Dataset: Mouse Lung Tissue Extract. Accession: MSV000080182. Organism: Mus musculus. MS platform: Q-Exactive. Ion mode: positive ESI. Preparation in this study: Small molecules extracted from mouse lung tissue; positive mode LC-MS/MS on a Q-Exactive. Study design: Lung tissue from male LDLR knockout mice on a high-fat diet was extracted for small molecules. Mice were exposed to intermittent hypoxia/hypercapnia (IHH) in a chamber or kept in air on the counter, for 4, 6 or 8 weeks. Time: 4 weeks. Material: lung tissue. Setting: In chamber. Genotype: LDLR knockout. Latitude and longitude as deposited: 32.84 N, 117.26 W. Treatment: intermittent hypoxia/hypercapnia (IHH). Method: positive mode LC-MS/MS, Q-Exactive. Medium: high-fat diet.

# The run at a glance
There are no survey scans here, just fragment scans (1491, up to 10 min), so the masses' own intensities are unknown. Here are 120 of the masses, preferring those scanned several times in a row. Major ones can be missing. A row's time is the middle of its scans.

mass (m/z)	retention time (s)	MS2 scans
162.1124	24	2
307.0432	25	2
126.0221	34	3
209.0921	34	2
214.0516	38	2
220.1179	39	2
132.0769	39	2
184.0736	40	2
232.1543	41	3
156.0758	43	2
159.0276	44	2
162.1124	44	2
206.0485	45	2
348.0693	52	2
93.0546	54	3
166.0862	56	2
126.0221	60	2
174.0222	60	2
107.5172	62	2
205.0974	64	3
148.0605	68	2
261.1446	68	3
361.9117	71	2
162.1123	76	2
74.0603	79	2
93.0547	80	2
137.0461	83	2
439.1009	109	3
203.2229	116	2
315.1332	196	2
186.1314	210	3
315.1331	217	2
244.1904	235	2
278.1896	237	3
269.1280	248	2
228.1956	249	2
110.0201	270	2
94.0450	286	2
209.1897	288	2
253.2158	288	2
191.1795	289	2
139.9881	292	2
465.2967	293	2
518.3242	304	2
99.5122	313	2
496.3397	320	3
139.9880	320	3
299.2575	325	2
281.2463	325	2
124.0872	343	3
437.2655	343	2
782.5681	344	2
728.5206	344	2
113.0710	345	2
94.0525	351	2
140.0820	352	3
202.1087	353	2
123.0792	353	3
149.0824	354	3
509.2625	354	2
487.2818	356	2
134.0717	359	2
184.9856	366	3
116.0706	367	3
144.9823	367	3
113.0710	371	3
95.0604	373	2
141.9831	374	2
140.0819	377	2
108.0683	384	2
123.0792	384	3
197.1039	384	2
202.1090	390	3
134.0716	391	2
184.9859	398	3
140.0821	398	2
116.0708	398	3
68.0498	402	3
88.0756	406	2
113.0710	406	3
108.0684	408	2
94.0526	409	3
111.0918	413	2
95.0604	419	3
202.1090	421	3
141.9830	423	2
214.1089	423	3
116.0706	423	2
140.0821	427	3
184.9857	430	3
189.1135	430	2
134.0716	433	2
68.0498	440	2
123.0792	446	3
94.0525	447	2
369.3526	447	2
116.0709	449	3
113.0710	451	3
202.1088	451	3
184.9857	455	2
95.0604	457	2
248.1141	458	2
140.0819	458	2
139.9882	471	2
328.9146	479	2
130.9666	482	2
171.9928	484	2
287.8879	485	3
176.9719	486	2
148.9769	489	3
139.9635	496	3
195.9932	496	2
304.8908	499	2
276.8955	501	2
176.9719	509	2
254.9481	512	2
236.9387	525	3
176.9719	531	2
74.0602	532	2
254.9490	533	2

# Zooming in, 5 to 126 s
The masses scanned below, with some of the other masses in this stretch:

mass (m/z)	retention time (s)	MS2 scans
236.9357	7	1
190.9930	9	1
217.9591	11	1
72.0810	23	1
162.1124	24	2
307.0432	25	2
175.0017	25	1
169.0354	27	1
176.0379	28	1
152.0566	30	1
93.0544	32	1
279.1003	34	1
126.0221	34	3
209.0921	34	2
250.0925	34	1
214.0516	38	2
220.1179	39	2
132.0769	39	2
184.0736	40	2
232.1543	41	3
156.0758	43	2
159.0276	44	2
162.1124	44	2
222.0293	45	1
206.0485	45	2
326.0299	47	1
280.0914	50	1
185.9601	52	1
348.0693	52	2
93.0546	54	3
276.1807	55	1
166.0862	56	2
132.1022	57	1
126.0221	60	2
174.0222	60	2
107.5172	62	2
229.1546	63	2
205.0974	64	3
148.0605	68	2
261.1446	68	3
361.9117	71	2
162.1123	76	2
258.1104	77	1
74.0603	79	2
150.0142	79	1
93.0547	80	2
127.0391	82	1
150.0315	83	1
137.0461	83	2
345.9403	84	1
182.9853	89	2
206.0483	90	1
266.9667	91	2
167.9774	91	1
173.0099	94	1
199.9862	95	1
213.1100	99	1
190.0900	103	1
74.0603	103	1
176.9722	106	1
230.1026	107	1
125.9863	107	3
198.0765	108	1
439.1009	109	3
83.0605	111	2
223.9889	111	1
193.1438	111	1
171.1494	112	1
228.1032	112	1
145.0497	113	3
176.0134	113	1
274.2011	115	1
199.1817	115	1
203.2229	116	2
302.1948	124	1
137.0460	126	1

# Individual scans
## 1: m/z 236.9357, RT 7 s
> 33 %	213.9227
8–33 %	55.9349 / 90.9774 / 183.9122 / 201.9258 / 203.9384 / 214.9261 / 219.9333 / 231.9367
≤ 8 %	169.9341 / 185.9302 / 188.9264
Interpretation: Likely inorganic or metal-containing ion.

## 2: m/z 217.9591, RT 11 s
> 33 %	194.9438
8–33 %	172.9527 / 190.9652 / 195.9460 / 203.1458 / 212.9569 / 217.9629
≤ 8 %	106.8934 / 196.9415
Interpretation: Likely inorganic or metal-containing ion.

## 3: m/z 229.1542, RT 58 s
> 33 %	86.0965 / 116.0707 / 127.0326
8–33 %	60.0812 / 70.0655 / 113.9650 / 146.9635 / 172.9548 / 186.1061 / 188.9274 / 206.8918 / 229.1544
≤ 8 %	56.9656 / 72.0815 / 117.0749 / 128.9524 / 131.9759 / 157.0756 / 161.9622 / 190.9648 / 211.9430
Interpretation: Tentatively H-Ile-Pro-OH, CCC(C)C(N)C(=O)N1CCCC1C(=O)O or a related isomer (C11H20N2O3, [M+H]+). Likely class: Carboxylic acids and derivatives.
Ranked candidates for C11H20N2O3 [M+H]+:
H-Ile-Pro-OH, CCC(C)C(N)C(=O)N1CCCC1C(=O)O (0.10)
Leucylproline, CC(C)CC(N)C(=O)N1CCCC1C(=O)O (0.09)
something else (0.81)
Peaks:
229.1544 = precursor
116.0707 = C5H10NO2+
86.0965 = C5H12N+
70.0655 = C4H8N+
60.0812 = C3H10N+

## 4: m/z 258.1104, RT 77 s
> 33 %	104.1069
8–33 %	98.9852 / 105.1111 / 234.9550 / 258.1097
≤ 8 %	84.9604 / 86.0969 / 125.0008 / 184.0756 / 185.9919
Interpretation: The ion is C8H21NO6P+. Likely class: Glycerophospholipids. This scan alone may not settle the call.
Peaks:
258.1097 = precursor
125.0008 = C2H6O4P+
104.1069 = C5H14NO+
98.9852 = H4O4P+
86.0969 = C5H12N+

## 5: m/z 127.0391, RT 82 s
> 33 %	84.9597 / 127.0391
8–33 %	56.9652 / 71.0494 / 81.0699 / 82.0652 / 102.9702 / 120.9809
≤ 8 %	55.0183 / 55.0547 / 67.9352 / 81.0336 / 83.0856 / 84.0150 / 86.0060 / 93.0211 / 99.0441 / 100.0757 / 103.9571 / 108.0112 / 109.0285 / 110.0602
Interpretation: The ion is C6H7O3+. This ion alone may not settle the call. Much of the strong signal is not assigned to this ion.

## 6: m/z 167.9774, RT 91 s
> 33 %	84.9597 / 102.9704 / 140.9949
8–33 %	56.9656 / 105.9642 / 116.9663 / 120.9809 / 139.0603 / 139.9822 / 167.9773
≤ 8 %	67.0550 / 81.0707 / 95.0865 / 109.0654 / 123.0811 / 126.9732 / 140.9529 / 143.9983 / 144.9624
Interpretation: Likely inorganic or metal-containing ion.

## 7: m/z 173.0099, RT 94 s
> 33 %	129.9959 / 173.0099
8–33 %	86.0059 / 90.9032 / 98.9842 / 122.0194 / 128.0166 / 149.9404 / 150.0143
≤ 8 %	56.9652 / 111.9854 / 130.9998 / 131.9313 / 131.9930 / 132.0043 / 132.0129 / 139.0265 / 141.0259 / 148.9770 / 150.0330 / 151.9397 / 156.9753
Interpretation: Ion formula probably C6H6NO3S+. The selected precursor is its M+1 isotope peak.

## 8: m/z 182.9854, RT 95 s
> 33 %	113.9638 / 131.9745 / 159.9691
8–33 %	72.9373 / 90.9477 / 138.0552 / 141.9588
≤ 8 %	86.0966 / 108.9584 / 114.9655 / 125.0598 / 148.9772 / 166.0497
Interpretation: Likely inorganic or metal-containing ion.

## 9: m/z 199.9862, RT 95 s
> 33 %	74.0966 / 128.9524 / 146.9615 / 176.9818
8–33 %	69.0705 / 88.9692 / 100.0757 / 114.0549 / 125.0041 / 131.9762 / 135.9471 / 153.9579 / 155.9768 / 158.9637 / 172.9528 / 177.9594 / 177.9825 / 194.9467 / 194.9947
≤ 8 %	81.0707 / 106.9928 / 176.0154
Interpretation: Likely inorganic or metal-containing ion.

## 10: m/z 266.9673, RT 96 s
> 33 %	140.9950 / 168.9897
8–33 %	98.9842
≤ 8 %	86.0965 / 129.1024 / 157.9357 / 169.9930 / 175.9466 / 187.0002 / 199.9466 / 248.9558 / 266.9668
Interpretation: [M+H]+ of C3H8O10P2, probably 2,3-Bisphosphoglyceric acid, O=C(O)C(COP(=O)(O)O)OP(=O)(O)O.
Ranked candidates for C3H8O10P2 [M+H]+:
2,3-Bisphosphoglyceric acid, O=C(O)C(COP(=O)(O)O)OP(=O)(O)O (0.75)
1,3-Bisphosphoglyceric acid, O=C(OP(=O)(O)O)C(O)COP(=O)(O)O (0.09)
(1,2-dihydroxy-3-oxo-3-phosphonooxypropyl)phosphonic acid, O=C(OP(=O)(O)O)C(O)C(O)P(=O)(O)O (0.03)
something else (0.13)
Peaks:
266.9668 = precursor
248.9558 = C3H7O9P2+ (H2O lost)
168.9897 = C3H6O6P+ (H3PO4 lost)
140.9950 = C2H6O5P+
98.9842 = H4O4P+

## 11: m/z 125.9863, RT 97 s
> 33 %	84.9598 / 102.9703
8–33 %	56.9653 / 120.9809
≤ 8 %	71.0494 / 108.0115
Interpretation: Reads as calcium adduct ion (CaC3H4NO2+).

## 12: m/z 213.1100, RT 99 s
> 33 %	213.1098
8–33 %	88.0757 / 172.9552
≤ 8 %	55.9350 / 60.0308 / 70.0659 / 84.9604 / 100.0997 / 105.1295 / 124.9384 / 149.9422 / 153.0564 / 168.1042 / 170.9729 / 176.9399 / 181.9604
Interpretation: Fragments with one fitting formula: 88.0757 C4H10NO+, 70.0659 C4H8N+. No formula scored well. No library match.

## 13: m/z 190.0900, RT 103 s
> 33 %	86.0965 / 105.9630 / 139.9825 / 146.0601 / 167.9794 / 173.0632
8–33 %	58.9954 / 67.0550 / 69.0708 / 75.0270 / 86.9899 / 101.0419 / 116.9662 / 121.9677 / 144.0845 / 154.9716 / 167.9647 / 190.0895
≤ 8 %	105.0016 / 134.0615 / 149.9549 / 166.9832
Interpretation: C8H16NO2S+; most likely C8H15NO2S as [M+H]+. No structure assigned. Much of the strong signal is not assigned to this ion.

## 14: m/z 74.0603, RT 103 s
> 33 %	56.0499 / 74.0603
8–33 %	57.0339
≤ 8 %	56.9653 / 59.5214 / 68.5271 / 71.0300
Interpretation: C3H8NO+; most likely C3H7NO as [M+H]+. No structure assigned.
Ranked candidates for C3H7NO [M+H]+:
Aminoacetone, CC(=O)CN (0.26)
Propanamide, CCC(N)=O (0.04)
3-Aminopropanal, NCCC=O (0.03)
something else (0.67)
Peaks:
74.0603 = precursor
57.0339 = C3H5O+ (NH3 lost)
56.0499 = C3H6N+ (H2O lost)

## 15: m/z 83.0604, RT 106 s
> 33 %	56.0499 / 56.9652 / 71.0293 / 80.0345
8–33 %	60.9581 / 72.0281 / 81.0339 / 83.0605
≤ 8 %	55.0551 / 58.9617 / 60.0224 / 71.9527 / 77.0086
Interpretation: Ion formula probably C4H7N2+. This spectrum alone may not be enough to confirm it. Much of the strong signal is not assigned to this ion.

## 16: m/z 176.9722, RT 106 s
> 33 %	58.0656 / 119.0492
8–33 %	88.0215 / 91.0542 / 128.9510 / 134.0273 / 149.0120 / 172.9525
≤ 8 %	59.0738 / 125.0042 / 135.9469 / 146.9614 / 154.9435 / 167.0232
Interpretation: No formula scored well. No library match.

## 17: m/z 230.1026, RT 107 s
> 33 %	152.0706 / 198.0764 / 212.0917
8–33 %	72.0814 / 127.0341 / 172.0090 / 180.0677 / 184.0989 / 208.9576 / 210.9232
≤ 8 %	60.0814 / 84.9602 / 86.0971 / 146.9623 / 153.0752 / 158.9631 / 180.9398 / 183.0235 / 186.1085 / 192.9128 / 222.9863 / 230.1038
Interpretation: C10H16NO5+; most likely C10H15NO5 as [M+H]+. No structure assigned.
Peaks:
230.1038 = precursor
212.0917 = C10H14NO4+ (H2O lost)
198.0764 = C9H12NO4+ (CH4O lost)
152.0706 = C8H10NO2+ (C2H6O3 lost)
86.0971 = C5H12N+
72.0814 = C4H10N+
60.0814 = C3H10N+

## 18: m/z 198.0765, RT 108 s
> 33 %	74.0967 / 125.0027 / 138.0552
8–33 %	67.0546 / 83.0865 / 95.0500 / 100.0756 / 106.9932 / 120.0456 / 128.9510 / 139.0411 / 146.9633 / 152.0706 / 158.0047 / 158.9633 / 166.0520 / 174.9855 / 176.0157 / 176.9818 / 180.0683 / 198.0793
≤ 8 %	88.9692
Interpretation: Ion formula probably C9H12NO4+. May be an in-source fragment.

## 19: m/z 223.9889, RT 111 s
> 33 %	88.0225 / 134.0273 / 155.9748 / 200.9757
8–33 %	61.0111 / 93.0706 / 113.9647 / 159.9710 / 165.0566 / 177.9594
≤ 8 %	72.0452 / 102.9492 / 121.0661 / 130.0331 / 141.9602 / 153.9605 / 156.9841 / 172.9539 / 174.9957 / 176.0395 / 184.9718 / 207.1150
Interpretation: Likely inorganic or metal-containing ion. This scan alone may not settle the call.

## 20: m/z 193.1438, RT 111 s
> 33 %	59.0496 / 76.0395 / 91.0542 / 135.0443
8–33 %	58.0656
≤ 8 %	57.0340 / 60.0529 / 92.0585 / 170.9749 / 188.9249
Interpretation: C9H21O4+; most likely C9H20O4 as [M+H]+. No structure assigned.
Ranked candidates for C9H20O4 [M+H]+:
2-[2-(2-hydroxypropoxy)propoxy]propan-1-ol, CC(O)COC(C)COC(C)CO (0.11)
2-[2-(3-hydroxypropoxy)propoxy]propan-1-ol, CC(CO)OCC(C)OCCCO (0.04)
something else (0.85)
Peaks:
91.0542 = C7H7+
59.0496 = C3H7O+
57.0340 = C3H5O+

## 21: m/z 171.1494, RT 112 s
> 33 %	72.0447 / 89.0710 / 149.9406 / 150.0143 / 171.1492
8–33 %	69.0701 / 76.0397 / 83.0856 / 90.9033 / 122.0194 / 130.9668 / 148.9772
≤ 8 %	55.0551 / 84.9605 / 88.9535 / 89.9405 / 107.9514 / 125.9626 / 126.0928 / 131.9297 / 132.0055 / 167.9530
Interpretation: The ion is C9H19N2O+. This scan alone may not settle the call.

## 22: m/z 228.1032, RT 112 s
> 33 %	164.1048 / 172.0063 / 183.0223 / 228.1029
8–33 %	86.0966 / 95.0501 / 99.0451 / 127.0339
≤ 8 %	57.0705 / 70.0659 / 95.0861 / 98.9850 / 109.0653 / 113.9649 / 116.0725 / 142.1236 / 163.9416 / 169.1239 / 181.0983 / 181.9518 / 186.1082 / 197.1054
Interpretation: Likely metal adduct ion.

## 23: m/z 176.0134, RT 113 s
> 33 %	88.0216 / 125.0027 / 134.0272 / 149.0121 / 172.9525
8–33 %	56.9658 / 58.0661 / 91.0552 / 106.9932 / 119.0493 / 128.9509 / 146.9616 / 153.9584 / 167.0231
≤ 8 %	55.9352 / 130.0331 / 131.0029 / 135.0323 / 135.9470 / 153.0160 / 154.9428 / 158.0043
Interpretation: No formula scored well. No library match.

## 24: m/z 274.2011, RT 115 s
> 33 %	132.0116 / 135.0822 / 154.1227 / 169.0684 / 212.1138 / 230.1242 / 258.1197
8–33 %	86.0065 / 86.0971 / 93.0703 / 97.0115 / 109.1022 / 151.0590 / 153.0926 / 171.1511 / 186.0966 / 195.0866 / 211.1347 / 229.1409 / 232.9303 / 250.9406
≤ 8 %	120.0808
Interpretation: Fragments with one fitting formula: 109.1022 C8H13+, 86.0971 C5H12N+. No formula scored well. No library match.

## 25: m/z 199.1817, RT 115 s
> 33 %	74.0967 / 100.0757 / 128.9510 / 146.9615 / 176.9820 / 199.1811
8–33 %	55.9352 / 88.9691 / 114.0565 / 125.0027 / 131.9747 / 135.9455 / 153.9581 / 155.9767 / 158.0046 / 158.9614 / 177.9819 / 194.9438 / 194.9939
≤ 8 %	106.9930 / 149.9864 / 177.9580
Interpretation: C11H23N2O+; most likely C11H22N2O as [M+H]+. No structure assigned. Much of the strong signal is not assigned to this ion.

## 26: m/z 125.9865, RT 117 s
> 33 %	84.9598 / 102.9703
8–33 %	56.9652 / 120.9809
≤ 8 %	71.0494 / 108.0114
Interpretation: Reads as calcium adduct ion (CaC3H4NO2+).

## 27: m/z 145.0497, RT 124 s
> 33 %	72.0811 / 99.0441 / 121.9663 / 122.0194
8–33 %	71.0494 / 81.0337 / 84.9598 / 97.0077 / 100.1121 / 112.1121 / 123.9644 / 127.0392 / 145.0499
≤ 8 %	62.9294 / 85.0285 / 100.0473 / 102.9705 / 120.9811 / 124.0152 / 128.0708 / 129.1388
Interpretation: The ion is C6H9O4+. Much of the strong signal is not assigned to this ion.

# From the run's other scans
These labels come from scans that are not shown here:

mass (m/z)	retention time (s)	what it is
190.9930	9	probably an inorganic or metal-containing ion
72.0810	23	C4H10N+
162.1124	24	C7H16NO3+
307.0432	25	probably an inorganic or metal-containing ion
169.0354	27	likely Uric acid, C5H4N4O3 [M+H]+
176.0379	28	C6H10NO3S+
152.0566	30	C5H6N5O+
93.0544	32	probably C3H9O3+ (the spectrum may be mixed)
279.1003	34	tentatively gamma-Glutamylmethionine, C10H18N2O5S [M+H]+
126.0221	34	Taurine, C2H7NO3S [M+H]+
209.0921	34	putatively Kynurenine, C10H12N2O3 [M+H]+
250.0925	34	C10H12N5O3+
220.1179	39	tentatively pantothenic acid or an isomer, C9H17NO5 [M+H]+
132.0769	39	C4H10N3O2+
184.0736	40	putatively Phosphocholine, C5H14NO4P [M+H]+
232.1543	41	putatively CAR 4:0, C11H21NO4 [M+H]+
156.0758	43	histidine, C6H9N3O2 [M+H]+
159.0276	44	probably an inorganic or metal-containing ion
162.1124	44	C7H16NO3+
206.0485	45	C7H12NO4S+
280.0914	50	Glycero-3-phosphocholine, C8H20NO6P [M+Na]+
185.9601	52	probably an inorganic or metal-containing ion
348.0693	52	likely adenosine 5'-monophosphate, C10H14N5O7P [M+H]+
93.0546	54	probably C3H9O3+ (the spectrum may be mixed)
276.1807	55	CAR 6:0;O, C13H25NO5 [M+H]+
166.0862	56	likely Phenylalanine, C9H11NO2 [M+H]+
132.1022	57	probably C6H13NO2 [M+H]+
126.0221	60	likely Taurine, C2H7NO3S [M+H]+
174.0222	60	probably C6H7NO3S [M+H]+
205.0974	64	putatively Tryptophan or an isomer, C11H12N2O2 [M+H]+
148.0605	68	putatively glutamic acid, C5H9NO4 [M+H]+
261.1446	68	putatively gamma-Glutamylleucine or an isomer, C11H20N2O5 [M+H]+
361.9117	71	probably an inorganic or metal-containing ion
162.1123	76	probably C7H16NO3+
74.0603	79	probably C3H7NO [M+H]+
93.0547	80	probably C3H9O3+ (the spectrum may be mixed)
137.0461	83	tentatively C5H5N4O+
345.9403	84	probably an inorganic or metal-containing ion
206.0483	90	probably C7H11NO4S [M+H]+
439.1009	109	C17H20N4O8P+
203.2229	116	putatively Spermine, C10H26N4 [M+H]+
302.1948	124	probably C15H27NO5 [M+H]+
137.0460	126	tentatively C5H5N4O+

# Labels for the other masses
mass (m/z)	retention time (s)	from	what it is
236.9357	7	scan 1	probably an inorganic or metal-containing ion
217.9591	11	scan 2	probably an inorganic or metal-containing ion
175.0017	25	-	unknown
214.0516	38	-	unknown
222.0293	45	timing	probably [M+K]+ of the molecule that gives 184.0736 (putatively Phosphocholine)
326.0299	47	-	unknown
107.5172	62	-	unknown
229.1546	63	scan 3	tentatively H-Ile-Pro-OH or an isomer, C11H20N2O3 [M+H]+
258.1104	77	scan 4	probably C8H21NO6P+
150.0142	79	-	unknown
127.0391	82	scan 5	probably C6H7O3+ (the spectrum may be mixed)
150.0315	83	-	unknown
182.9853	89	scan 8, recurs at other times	probably an inorganic or metal-containing ion (perhaps background, or a peak's tail)
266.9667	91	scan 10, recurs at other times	likely 2,3-Bisphosphoglyceric acid, C3H8O10P2 [M+H]+ (perhaps background, or a peak's tail)
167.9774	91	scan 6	probably an inorganic or metal-containing ion
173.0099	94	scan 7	perhaps an isotope peak of C6H6NO3S+
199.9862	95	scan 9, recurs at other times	probably an inorganic or metal-containing ion (perhaps background, or a peak's tail)
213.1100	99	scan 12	unknown
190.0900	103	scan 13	probably C8H15NO2S [M+H]+ (the spectrum may be mixed)
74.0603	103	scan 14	probably C3H7NO [M+H]+
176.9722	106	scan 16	unknown
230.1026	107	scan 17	probably C10H15NO5 [M+H]+
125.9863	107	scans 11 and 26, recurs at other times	probably a calcium adduct ion (perhaps background, or a peak's tail)
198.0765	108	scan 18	tentatively C9H12NO4+
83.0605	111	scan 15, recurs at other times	tentatively C4H7N2+ (the spectrum may be mixed) (perhaps background, or a peak's tail)
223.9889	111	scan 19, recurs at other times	probably an inorganic or metal-containing ion (perhaps background, or a peak's tail)
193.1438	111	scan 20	probably C9H20O4 [M+H]+
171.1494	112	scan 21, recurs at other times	probably C9H19N2O+ (perhaps background, or a peak's tail)
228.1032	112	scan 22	probably a metal adduct ion
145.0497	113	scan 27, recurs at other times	probably C6H9O4+ (the spectrum may be mixed) (perhaps background, or a peak's tail)
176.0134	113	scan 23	unknown
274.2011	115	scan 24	unknown
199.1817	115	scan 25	probably C11H22N2O [M+H]+ (the spectrum may be mixed)

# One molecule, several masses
- At 40 s, 2 masses probably come from one molecule, putatively Phosphocholine (C5H14NO4P): 184.0736 [M+H]+ and 222.0293 [M+K]+.